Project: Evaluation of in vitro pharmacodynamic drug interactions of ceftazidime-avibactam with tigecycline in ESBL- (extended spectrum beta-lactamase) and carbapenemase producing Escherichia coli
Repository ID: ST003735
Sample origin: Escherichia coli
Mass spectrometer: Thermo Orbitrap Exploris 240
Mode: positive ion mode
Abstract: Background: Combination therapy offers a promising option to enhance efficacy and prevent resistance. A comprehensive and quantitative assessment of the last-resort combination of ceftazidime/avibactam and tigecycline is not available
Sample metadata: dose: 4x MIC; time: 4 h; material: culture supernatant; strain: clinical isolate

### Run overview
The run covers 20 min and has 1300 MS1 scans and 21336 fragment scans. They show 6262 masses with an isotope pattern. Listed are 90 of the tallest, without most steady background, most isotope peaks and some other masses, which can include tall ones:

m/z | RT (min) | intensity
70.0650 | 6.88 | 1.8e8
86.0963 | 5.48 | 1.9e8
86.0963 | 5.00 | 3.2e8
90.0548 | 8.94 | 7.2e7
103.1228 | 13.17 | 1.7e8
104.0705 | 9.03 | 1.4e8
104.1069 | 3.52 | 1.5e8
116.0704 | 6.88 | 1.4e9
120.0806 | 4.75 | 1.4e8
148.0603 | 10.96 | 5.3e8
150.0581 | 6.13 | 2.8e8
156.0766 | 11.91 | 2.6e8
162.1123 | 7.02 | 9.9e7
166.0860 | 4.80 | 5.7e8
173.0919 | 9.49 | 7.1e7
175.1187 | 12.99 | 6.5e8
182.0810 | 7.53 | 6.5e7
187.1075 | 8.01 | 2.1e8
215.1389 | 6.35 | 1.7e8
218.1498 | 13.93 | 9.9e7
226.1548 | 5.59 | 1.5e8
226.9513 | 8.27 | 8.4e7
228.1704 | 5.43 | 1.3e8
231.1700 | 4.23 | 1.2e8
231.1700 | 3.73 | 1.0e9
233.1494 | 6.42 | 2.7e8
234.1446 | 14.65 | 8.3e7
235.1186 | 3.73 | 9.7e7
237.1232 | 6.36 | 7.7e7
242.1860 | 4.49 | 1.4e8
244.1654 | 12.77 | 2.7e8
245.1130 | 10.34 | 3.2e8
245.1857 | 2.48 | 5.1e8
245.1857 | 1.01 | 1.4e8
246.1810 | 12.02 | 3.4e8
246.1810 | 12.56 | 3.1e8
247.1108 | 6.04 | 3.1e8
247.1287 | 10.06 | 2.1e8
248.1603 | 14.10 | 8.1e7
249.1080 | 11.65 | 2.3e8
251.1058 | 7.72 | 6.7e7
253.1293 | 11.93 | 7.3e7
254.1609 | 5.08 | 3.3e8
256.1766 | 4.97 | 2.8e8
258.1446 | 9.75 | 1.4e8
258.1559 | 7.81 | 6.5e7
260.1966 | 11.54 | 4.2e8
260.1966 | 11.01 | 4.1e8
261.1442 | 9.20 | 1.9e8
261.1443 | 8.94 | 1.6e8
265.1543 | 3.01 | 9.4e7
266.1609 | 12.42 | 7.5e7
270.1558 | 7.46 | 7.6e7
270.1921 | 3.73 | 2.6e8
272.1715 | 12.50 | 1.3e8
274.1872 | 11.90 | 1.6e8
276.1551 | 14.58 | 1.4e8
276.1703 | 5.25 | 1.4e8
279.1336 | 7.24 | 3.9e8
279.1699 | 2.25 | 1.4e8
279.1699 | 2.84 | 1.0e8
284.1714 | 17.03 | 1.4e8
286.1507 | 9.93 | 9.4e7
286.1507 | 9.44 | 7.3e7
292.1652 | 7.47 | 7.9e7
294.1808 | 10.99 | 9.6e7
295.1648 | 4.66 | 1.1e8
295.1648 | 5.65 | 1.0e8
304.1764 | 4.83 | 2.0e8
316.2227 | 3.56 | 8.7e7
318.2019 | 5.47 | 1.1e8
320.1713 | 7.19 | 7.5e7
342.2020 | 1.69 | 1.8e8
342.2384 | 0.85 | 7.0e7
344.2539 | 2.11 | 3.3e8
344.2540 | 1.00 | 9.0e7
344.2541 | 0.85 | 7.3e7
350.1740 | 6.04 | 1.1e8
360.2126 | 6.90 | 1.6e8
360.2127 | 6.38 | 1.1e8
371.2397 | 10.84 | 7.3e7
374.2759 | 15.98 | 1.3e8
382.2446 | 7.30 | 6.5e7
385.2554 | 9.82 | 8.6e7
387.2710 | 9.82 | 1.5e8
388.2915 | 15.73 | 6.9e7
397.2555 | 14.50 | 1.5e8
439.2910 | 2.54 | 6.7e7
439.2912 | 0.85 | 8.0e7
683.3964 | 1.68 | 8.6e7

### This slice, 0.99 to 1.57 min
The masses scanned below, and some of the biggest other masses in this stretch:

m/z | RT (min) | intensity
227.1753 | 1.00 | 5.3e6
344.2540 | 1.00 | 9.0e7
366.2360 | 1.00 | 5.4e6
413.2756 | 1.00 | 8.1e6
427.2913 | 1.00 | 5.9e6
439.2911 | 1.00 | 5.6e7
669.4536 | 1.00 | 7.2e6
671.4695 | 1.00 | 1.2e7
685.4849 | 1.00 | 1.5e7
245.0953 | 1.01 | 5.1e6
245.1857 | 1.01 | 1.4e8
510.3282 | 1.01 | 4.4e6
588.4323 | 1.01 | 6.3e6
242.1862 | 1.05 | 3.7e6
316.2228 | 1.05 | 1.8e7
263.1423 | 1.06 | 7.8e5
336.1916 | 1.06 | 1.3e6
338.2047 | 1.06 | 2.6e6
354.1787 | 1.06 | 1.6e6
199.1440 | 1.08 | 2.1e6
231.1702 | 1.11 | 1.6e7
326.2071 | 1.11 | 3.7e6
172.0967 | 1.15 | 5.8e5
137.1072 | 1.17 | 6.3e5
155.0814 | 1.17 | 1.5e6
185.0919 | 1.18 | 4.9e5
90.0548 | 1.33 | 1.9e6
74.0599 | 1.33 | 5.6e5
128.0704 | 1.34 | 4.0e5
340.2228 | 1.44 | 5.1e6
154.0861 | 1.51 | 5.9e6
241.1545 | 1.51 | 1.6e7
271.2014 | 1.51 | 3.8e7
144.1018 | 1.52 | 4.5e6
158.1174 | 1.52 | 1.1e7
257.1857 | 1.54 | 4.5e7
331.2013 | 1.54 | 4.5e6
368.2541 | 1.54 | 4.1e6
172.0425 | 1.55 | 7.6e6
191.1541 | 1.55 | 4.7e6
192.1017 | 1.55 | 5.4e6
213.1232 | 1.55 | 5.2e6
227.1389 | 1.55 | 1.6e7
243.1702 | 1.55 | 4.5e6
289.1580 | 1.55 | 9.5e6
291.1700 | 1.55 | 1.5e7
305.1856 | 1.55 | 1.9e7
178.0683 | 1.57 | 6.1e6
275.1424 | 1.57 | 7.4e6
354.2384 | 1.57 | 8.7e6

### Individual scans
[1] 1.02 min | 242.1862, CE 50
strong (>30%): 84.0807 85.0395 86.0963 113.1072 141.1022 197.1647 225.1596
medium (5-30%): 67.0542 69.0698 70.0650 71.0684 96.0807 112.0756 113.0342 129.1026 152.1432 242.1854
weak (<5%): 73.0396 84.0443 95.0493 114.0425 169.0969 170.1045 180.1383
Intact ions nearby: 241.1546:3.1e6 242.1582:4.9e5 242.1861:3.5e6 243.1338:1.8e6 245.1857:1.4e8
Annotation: C12H24N3O2+; most likely C12H23N3O2 as [M+H]+. No structure assigned. Confidence 0.73.
Peaks:
  242.1854: C12H24N3O2+ (precursor)
  225.1596: C12H21N2O2+ (loss of NH3)
  197.1647: C11H21N2O+ (loss of CH3NO)
  180.1383: C11H18NO+ (loss of CH6N2O)
  169.0969: C8H13N2O2+ (loss of C4H11N)
  152.1432: C10H18N+ (loss of C2H6N2O2)
  141.1022: C7H13N2O+ (loss of C5H11NO)
  129.1026: C6H13N2O+ (loss of C6H11NO)
  113.1072: C6H13N2+ (loss of C6H11NO2)
  113.0342: C4H5N2O2+ (loss of C8H19N)
  112.0756: C6H10NO+ (loss of C6H14N2O)
  96.0807: C6H10N+ (loss of C6H14N2O2)
  95.0493: C6H7O+ (loss of C6H17N3O)
  86.0963: C5H12N+ (loss of C7H12N2O2)
  85.0395: C3H5N2O+ (loss of C9H19NO)
  84.0807: C5H10N+ (loss of C7H14N2O2)
  84.0443: C4H6NO+ (loss of C8H18N2O)
  73.0396: C2H5N2O+ (loss of C10H19NO)
  70.0650: C4H8N+ (loss of C8H16N2O2)
  69.0698: C5H9+ (loss of C7H15N3O2)
  67.0542: C5H7+ (loss of C7H17N3O2)
Candidates for C12H23N3O2 [M+H]+, with the chance of each:
  3-(4-aminobutyl)-6-(2-methylpropyl)piperazine-2,5-dione, CC(C)CC1NC(=O)C(CCCCN)NC1=O: 0.34
  3-(4-aminobutyl)-6-[(2S)-butan-2-yl]piperazine-2,5-dione, CCC(C)C1NC(=O)C(CCCCN)NC1=O (in silico): 0.12
  other: 0.54

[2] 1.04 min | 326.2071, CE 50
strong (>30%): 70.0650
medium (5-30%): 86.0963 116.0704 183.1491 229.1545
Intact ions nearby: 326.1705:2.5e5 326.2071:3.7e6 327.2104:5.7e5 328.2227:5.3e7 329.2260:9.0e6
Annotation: Composition C16H28N3O4+; not identified further. Confidence 1.00.
Peaks:
  229.1545: C11H21N2O3+ (loss of C5H7NO)
  183.1491: C10H19N2O+ (loss of C6H9NO3)
  116.0704: C5H10NO2+
  86.0963: C5H12N+
  70.0650: C4H8N+

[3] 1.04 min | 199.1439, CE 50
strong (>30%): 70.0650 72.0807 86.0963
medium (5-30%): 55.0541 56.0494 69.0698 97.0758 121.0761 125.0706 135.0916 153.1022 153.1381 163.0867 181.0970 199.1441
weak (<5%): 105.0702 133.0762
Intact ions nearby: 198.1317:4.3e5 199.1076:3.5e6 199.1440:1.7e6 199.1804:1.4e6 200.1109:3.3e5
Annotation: Composition C10H19N2O2+; not identified further. Confidence 1.00.
Peaks:
  199.1441: C10H19N2O2+ (precursor)
  153.1381: C9H17N2+ (loss of CH2O2)
  153.1022: C8H13N2O+ (loss of C2H6O)
  135.0916: C8H11N2+
  125.0706: C6H9N2O+ (loss of C4H10O)
  121.0761: C7H9N2+
  97.0758: C5H9N2+ (loss of C5H10O2)
  86.0963: C5H12N+ (loss of C5H7NO2)
  72.0807: C4H10N+ (loss of C6H9NO2)
  70.0650: C4H8N+ (loss of C6H11NO2)
  69.0698: C5H9+ (loss of C5H10N2O2)
  56.0494: C3H6N+ (loss of C7H13NO2)
  55.0541: C4H7+ (loss of C6H12N2O2)
Candidates for C10H18N2O2 [M+H]+, with the chance of each:
  3,6-Diisopropylpiperazine-2,5-dione, CC(C)C1NC(=O)C(C(C)C)NC1=O: 0.22
  3-propan-2-yl-6-propylpiperazine-2,5-dione, CCCC1NC(=O)C(C(C)C)NC1=O: 0.14
  other: 0.64

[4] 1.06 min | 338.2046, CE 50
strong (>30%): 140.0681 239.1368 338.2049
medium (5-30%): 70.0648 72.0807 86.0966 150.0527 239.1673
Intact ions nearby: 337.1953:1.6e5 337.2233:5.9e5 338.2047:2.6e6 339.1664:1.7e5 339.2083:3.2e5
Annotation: C15H29N3NaO4+; most likely C15H29N3O4 as [M+Na]+. No structure assigned. Confidence 0.97.
Peaks:
  338.2049: C15H29N3NaO4+ (precursor)
  239.1368: C10H20N2NaO3+ (loss of C5H9NO)
  150.0527: C6H9NNaO2+ (loss of C9H20N2O2)
  140.0681: C5H11NNaO2+ (loss of C10H18N2O2)
  86.0966: C5H12N+
  72.0807: C4H10N+
  70.0648: C4H8N+
Candidates for C15H29N3O4 [M+Na]+, with the chance of each:
  CC(C)C(N)C(=O)NC(C(=O)NC(C(=O)O)C(C)C)C(C)C: 0.35
  other: 0.65

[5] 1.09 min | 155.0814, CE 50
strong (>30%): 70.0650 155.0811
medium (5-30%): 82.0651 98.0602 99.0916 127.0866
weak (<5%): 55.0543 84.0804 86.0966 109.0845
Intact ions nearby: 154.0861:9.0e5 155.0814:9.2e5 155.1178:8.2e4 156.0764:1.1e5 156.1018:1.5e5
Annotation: Composition C7H11N2O2+; not identified further. Confidence 1.00. Likely class: Carboxylic acids and derivatives.
Peaks:
  155.0811: C7H11N2O2+ (precursor)
  127.0866: C6H11N2O+ (loss of CO)
  99.0916: C5H11N2+ (loss of C2O2)
  98.0602: C5H8NO+ (loss of C2H3NO)
  84.0804: C5H10N+ (loss of C2HNO2)
  82.0651: C5H8N+ (loss of C2H3NO2)
  70.0650: C4H8N+ (loss of C3H3NO2)
  55.0543: C4H7+ (loss of C3H4N2O2)

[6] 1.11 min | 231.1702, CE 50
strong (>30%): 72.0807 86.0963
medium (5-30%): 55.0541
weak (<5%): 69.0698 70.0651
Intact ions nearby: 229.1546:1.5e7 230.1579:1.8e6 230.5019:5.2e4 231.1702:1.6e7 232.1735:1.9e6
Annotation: C11H22N2O3, seen as [M+H]+. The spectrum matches ValylIsoleucine, CCC(C)C(NC(=O)C(N)C(C)C)C(=O)O (MSI level 2). A positional isomer or stereoisomer could give the same spectrum.
Peaks:
  86.0963: C5H12N+ (loss of C6H11NO3)
  72.0807: C4H10N+ (loss of C7H13NO3)
  70.0651: C4H8N+ (loss of C7H15NO3)
  55.0541: C4H7+ (loss of C7H16N2O3)

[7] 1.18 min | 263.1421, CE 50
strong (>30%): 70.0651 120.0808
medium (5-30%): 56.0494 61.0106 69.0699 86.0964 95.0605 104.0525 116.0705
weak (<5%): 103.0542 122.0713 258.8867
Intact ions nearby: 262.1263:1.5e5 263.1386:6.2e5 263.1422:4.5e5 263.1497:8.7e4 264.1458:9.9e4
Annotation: C11H23N2O3S+; most likely C11H22N2O3S as [M+H]+. No structure assigned. Confidence 0.98.
Peaks:
  120.0808: C8H10N+
  116.0705: C5H10NO2+ (loss of C6H13NOS)
  104.0525: C4H10NS+ (loss of C7H13NO3)
  103.0542: C8H7+
  95.0605: C5H7N2+
  86.0964: C5H12N+ (loss of C6H11NO3S)
  70.0651: C4H8N+ (loss of C7H15NO3S)
  69.0699: C5H9+ (loss of C6H14N2O3S)
  61.0106: C2H5S+
  56.0494: C3H6N+
Candidates for C11H22N2O3S [M+H]+, with the chance of each:
  methionylisoleucine, CCC(C)C(NC(=O)C(N)CCSC)C(=O)O: 0.42
  other: 0.58

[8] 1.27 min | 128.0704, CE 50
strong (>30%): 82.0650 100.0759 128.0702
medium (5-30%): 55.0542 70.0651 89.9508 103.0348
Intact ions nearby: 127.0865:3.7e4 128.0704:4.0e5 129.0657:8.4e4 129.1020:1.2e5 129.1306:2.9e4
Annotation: Composition C6H10NO2+; not identified further. Confidence 0.99.
Peaks:
  128.0702: C6H10NO2+ (precursor)
  100.0759: C5H10NO+ (loss of CO)
  82.0650: C5H8N+ (loss of CH2O2)
  70.0651: C4H8N+ (loss of C2H2O2)
  55.0542: C4H7+ (loss of C2H3NO2)

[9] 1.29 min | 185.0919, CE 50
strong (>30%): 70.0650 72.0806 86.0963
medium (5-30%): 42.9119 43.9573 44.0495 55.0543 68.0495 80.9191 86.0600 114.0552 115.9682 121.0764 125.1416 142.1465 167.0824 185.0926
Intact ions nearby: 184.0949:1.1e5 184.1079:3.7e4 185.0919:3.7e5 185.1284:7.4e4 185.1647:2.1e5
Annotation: Composition C8H13N2O3+; not identified further. Confidence 1.00.
Peaks:
  185.0926: C8H13N2O3+ (precursor)
  121.0764: C7H9N2+ (loss of CH2O2 + H2O)
  114.0552: C5H8NO2+ (loss of C3H5NO)
  86.0963: C5H12N+ (loss of C3HNO3)
  86.0600: C4H8NO+ (loss of C4H5NO2)
  72.0806: C4H10N+ (loss of C4H3NO3)
  70.0650: C4H8N+ (loss of C4H5NO3)
  68.0495: C4H6N+ (loss of C4H7NO3)
  55.0543: C4H7+ (loss of C4H6N2O3)
  44.0495: C2H6N+ (loss of C6H7NO3)

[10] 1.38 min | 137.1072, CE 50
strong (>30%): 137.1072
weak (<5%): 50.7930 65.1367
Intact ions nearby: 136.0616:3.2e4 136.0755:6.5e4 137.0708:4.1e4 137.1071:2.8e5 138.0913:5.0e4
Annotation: Composition C8H13N2+; not identified further. A better scan would help confirm this.

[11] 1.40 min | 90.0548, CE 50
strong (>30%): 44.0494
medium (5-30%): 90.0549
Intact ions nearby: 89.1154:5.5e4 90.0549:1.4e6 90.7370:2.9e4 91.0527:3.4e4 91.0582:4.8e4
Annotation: C3H8NO2+; most likely C3H7NO2 as [M+H]+. No structure assigned. A better scan would help confirm this. Confidence 0.92.
Peaks:
  90.0549: C3H8NO2+ (precursor)
  44.0494: C2H6N+ (loss of CH2O2)
Candidates for C3H7NO2 [M+H]+, with the chance of each:
  Alanine, CC(N)C(=O)O: 0.46
  Sarcosine, CNCC(=O)O: 0.12
  other: 0.42

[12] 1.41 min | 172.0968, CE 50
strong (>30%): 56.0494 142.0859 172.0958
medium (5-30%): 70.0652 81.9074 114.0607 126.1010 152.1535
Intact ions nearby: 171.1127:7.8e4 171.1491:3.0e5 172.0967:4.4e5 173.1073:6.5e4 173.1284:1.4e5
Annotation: Composition C8H14NO3+; not identified further. Confidence 1.00.
Peaks:
  172.0958: C8H14NO3+ (precursor)
  142.0859: C7H12NO2+ (loss of CH2O)
  70.0652: C4H8N+ (loss of C4H6O3)
  56.0494: C3H6N+ (loss of C5H8O3)

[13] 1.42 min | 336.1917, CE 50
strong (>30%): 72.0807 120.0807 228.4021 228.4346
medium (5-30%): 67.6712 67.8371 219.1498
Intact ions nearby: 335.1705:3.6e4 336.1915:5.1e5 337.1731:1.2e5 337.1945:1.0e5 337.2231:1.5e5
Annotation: C17H26N3O4+; most likely C17H25N3O4 as [M+H]+. No structure assigned. Confidence 0.99.
Peaks:
  219.1498: C13H19N2O+ (loss of C4H7NO3)
  120.0807: C8H10N+
  72.0807: C4H10N+
Candidates for C17H25N3O4 [M+H]+, with the chance of each:
  Phe-Val-Ala, CC(NC(=O)C(NC(=O)C(N)Cc1ccccc1)C(C)C)C(=O)O: 0.12
  Val-Phe-Ala, CC(NC(=O)C(Cc1ccccc1)NC(=O)C(N)C(C)C)C(=O)O: 0.08
  other: 0.80

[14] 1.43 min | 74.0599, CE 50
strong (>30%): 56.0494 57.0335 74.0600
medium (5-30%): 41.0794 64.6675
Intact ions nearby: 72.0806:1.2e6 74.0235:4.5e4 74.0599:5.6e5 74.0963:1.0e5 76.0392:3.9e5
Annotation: C3H8NO+; most likely C3H7NO as [M+H]+. No structure assigned. Confidence 0.89.
Peaks:
  74.0600: C3H8NO+ (precursor)
  57.0335: C3H5O+ (loss of NH3)
  56.0494: C3H6N+ (loss of H2O)
Candidates for C3H7NO [M+H]+, with the chance of each:
  Aminoacetone, CC(=O)CN: 0.39
  Propanamide, CCC(N)=O: 0.09
  2-aminoprop-2-en-1-ol, C=C(N)CO: 0.03
  other: 0.49

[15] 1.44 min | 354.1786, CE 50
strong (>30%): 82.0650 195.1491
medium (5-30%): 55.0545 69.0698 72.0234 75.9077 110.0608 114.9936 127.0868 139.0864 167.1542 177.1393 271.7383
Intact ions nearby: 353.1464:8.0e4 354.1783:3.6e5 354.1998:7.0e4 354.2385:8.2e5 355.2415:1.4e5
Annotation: This mass peaks at the same time as that of scan 4, and together they fit one molecule, C15H29N3O4, as [M+Na]+ there and [M+K]+ here. The ion is then C15H29KN3O4+.
Peaks:
  195.1491: C11H19N2O+ (loss of C4H10KNO3)
  177.1393: C11H17N2+
  167.1542: C10H19N2+ (loss of C5H10KNO4)
  139.0864: C7H11N2O+
  127.0868: C6H11N2O+
  114.9936: C6H4K+
  110.0608: C6H8NO+
  82.0650: C5H8N+
  69.0698: C5H9+
  55.0545: C4H7+

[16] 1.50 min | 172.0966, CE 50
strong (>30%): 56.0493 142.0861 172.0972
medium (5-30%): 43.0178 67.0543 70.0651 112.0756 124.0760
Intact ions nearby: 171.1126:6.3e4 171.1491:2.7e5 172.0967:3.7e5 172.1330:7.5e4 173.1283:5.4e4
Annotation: Composition C8H14NO3+; not identified further. Confidence 1.00.
Peaks:
  172.0972: C8H14NO3+ (precursor)
  142.0861: C7H12NO2+ (loss of CH2O)
  124.0760: C7H10NO+ (loss of CH4O2)
  112.0756: C6H10NO+ (loss of C2H4O2)
  70.0651: C4H8N+ (loss of C4H6O3)
  67.0543: C5H7+ (loss of C3H7NO3)
  56.0493: C3H6N+ (loss of C5H8O3)
  43.0178: C2H3O+ (loss of C6H11NO2)

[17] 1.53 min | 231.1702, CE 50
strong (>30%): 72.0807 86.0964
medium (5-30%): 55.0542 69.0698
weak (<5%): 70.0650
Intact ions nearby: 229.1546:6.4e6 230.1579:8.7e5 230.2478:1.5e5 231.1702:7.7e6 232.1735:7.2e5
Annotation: [M+H]+ of ValylIsoleucine (C11H22N2O3); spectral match. CCC(C)C(NC(=O)C(N)C(C)C)C(=O)O A positional isomer or stereoisomer could give the same spectrum.
Peaks:
  86.0964: C5H12N+ (loss of C6H11NO3)
  72.0807: C4H10N+ (loss of C7H13NO3)
  70.0650: C4H8N+ (loss of C7H15NO3)
  55.0542: C4H7+ (loss of C7H16N2O3)

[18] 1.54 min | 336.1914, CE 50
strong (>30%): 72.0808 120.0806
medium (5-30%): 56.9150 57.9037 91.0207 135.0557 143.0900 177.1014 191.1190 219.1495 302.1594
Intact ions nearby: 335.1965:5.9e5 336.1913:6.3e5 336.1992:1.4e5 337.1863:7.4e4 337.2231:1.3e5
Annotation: C17H26N3O4+; most likely C17H25N3O4 as [M+H]+. No structure assigned. Confidence 0.96.
Peaks:
  219.1495: C13H19N2O+ (loss of C4H7NO3)
  177.1014: C10H13N2O+ (loss of C7H13NO3)
  135.0557: C7H7N2O+
  120.0806: C8H10N+
  72.0808: C4H10N+

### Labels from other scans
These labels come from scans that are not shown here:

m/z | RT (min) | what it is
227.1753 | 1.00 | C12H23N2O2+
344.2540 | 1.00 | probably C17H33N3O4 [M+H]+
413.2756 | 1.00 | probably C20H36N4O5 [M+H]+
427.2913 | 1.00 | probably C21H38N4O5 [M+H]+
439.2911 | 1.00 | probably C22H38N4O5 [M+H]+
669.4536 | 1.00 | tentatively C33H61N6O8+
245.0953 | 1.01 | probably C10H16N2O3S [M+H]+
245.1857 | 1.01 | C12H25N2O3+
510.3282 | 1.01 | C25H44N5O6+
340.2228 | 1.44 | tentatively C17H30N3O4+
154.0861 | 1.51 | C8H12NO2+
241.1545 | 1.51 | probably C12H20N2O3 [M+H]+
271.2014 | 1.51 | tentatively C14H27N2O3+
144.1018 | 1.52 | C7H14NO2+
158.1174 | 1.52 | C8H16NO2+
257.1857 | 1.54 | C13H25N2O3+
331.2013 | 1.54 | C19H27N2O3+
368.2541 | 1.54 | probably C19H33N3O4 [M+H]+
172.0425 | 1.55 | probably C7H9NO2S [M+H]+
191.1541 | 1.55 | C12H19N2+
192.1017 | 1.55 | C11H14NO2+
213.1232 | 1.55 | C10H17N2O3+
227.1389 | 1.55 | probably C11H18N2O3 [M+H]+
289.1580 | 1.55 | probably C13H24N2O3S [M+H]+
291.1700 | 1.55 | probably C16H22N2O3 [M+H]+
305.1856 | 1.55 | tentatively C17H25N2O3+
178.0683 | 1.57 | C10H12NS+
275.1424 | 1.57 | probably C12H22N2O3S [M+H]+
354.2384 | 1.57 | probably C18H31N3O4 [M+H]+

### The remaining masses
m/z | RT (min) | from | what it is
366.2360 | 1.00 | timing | probably [M+Na]+ of the molecule that gives 344.2540 (C17H33N3O4)
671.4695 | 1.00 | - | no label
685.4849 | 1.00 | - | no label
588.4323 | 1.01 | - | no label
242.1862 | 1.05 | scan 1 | probably C12H23N3O2 [M+H]+
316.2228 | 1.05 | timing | probably [M+H]+ of the molecule that gives 338.2047 (C15H29N3O4)
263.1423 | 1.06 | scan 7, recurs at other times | probably C11H22N2O3S [M+H]+ (perhaps background, or a peak's tail)
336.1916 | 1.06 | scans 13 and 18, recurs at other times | probably C17H25N3O4 [M+H]+ (perhaps background, or a peak's tail)
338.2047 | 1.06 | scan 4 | probably C15H29N3O4 [M+Na]+
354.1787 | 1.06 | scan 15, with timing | probably [M+K]+ of the molecule that gives 338.2047 (C15H29N3O4)
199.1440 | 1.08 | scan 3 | C10H19N2O2+
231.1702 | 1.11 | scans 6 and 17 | putatively ValylIsoleucine or an isomer, C11H22N2O3 [M+H]+
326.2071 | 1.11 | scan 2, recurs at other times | C16H28N3O4+ (perhaps background, or a peak's tail)
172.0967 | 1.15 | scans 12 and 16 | C8H14NO3+
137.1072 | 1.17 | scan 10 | probably C8H13N2+
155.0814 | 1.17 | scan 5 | C7H11N2O2+
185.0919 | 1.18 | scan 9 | C8H13N2O3+
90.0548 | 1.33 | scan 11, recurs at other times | probably C3H7NO2 [M+H]+ (perhaps background, or a peak's tail)
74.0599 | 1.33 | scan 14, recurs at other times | probably C3H7NO [M+H]+ (perhaps background, or a peak's tail)
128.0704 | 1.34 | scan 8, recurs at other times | C6H10NO2+ (perhaps background, or a peak's tail)
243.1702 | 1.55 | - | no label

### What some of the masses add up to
- At 1.00 min, 2 masses probably come from one molecule, C17H33N3O4: 344.2540 [M+H]+ and 366.2360 [M+Na]+.
- At 1.06 min, 3 masses probably come from one molecule, C15H29N3O4: 338.2047 [M+Na]+, 316.2228 [M+H]+ and 354.1787 [M+K]+.